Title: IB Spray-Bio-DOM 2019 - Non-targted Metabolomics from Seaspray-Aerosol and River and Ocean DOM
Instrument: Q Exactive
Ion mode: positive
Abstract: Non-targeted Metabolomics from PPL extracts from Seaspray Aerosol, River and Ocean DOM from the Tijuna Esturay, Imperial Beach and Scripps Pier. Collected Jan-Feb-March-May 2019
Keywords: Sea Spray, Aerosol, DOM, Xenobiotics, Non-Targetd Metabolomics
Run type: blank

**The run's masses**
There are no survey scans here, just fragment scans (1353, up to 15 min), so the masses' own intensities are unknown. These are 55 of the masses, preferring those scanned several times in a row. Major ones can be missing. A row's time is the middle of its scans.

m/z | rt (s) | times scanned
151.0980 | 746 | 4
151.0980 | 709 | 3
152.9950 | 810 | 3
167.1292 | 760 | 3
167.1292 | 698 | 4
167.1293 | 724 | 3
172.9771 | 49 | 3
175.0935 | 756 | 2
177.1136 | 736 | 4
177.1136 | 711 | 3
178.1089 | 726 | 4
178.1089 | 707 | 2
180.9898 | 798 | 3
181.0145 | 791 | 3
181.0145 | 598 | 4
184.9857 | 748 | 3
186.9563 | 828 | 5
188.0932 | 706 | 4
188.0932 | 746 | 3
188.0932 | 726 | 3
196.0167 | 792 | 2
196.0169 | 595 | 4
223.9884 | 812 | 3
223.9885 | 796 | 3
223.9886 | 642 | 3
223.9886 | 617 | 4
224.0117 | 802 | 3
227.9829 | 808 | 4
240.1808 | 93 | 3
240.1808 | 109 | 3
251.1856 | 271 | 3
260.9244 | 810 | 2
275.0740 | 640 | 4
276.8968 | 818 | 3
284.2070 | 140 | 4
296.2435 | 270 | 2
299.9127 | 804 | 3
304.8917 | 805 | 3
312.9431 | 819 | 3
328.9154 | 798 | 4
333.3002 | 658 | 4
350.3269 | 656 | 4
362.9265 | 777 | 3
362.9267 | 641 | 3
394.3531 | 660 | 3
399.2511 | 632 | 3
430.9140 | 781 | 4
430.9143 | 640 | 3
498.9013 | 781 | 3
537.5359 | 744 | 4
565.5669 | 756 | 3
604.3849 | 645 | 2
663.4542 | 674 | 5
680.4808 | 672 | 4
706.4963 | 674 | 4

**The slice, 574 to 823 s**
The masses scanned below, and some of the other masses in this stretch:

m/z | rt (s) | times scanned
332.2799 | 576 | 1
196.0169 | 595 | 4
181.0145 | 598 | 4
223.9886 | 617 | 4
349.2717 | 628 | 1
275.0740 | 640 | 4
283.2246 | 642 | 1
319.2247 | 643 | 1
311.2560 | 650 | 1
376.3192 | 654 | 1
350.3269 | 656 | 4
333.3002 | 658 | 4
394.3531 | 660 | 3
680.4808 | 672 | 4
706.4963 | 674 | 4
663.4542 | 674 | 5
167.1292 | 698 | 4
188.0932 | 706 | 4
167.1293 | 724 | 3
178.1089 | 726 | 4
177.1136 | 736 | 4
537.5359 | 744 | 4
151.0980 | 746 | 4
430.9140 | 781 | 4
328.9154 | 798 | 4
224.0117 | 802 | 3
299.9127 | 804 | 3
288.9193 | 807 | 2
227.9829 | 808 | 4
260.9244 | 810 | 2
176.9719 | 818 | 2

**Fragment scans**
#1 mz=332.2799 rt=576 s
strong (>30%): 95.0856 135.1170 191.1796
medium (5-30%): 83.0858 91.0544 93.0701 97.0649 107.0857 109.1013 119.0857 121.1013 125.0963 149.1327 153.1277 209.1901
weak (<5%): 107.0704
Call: Ion C18H38NO4+, likely [M+NH4]+ of C18H34O4; structure open.
Assigned peaks:
  83.0858 = C6H11+
  91.0544 = C7H7+
  93.0701 = C7H9+
  95.0856 = C7H11+
  97.0649 = C6H9O+
  107.0704 = C4H11O3+
  107.0857 = C8H11+
  109.1013 = C8H13+
  119.0857 = C9H11+
  121.1013 = C9H13+
  125.0963 = C8H13O+
  135.1170 = C10H15+
  149.1327 = C11H17+
  153.1277 = C10H17O+
Ranked candidates for C18H34O4 [M+NH4]+:
  CC(C)CC(C)(C#CC(C)(CC(C)C)OCCO)OCCO, p=0.29
  not listed, p=0.71

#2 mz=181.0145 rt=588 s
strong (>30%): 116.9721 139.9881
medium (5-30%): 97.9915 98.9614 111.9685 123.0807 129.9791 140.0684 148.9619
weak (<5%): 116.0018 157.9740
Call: Likely inorganic or metal-containing ion.

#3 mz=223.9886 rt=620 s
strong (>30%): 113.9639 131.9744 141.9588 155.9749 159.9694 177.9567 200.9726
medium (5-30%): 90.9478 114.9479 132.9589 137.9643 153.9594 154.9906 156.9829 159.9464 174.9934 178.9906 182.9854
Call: Likely inorganic or metal-containing ion.

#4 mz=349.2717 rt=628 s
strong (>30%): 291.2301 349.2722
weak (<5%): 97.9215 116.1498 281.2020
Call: Tentative composition C20H38NaO3+.
Assigned peaks:
  291.2301 = C17H32NaO2+
  349.2722 = C20H38NaO3+ precursor

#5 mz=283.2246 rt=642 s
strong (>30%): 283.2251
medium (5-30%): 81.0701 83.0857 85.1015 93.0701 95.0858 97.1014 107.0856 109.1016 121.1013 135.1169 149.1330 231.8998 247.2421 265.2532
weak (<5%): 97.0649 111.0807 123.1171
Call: Ion C15H32NaO3+, likely [M+Na]+ of C15H32O3; structure open. Another ion of the same compound would help confirm this.
Assigned peaks:
  81.0701 = C6H9+
  83.0857 = C6H11+
  85.1015 = C6H13+
  93.0701 = C7H9+
  95.0858 = C7H11+
  97.0649 = C6H9O+
  97.1014 = C7H13+
  107.0856 = C8H11+
  109.1016 = C8H13+
  111.0807 = C7H11O+
  121.1013 = C9H13+
  123.1171 = C9H15+
  135.1169 = C10H15+
  149.1330 = C11H17+
  283.2251 = C15H32NaO3+ precursor

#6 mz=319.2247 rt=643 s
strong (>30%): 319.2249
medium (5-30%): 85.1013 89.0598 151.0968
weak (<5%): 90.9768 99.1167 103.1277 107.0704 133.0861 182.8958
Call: Tentative composition C18H32NaO3+. This scan alone may not settle the call.
Assigned peaks:
  85.1013 = C6H13+
  99.1167 = C7H15+
  107.0704 = C4H11O3+
  319.2249 = C18H32NaO3+ precursor

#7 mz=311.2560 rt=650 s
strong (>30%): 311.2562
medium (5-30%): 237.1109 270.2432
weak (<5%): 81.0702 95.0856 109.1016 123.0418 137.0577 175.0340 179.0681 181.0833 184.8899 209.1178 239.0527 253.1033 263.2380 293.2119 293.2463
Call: No confident match or formula.

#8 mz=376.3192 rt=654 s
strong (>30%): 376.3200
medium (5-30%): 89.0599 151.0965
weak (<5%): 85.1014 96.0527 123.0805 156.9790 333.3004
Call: Unassigned.

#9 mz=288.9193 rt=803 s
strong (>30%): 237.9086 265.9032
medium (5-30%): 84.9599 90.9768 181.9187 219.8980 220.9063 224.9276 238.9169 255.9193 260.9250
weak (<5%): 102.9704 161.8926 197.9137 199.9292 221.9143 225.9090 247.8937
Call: Likely inorganic or metal-containing ion.

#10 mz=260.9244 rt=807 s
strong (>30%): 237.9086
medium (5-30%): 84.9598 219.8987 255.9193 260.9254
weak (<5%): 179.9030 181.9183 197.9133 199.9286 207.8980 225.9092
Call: Likely inorganic or metal-containing ion.

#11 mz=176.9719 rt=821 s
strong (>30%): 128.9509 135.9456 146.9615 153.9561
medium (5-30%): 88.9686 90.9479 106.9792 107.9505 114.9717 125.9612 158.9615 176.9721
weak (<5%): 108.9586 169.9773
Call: Likely inorganic or metal-containing ion.

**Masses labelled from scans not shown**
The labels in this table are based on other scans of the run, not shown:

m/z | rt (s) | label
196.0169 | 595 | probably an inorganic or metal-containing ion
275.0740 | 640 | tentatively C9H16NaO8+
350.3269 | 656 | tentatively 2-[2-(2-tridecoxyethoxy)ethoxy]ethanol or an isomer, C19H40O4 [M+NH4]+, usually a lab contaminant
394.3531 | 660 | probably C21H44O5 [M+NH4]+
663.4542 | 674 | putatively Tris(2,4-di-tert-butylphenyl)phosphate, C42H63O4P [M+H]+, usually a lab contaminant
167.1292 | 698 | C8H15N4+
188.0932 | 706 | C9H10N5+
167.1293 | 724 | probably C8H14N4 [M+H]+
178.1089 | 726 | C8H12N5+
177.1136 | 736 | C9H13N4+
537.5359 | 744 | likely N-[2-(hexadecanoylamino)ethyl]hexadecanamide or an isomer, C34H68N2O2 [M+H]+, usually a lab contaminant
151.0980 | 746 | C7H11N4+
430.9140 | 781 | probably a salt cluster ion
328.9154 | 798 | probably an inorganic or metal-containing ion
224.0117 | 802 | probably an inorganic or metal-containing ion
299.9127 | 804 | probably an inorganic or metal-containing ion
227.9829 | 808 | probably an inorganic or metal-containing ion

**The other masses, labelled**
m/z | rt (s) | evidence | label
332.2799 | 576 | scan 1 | probably C18H34O4 [M+NH4]+
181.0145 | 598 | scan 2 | probably an inorganic or metal-containing ion
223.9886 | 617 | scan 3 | probably an inorganic or metal-containing ion
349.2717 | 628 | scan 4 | tentatively C20H38NaO3+
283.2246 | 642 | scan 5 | probably C15H32O3 [M+Na]+
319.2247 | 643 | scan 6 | tentatively C18H32NaO3+
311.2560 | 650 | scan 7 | unlabelled
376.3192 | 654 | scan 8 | unlabelled
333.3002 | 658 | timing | probably [M+H]+ of the molecule that gives 350.3269 (tentatively 2-[2-(2-tridecoxyethoxy)ethoxy]ethanol or an isomer), usually a lab contaminant
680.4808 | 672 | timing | probably [M+NH4]+ of the molecule that gives 663.4542 (putatively Tris(2,4-di-tert-butylphenyl)phosphate), usually a lab contaminant
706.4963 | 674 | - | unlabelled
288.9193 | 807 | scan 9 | probably an inorganic or metal-containing ion
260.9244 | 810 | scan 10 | probably an inorganic or metal-containing ion
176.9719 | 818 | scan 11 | probably an inorganic or metal-containing ion

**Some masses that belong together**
- At 656 s, 2 masses probably come from one molecule, tentatively 2-[2-(2-tridecoxyethoxy)ethoxy]ethanol or an isomer (C19H40O4), usually a lab contaminant: 350.3269 [M+NH4]+ and 333.3002 [M+H]+.
- At 674 s, 2 masses probably come from one molecule, putatively Tris(2,4-di-tert-butylphenyl)phosphate (C42H63O4P), usually a lab contaminant: 663.4542 [M+H]+ and 680.4808 [M+NH4]+.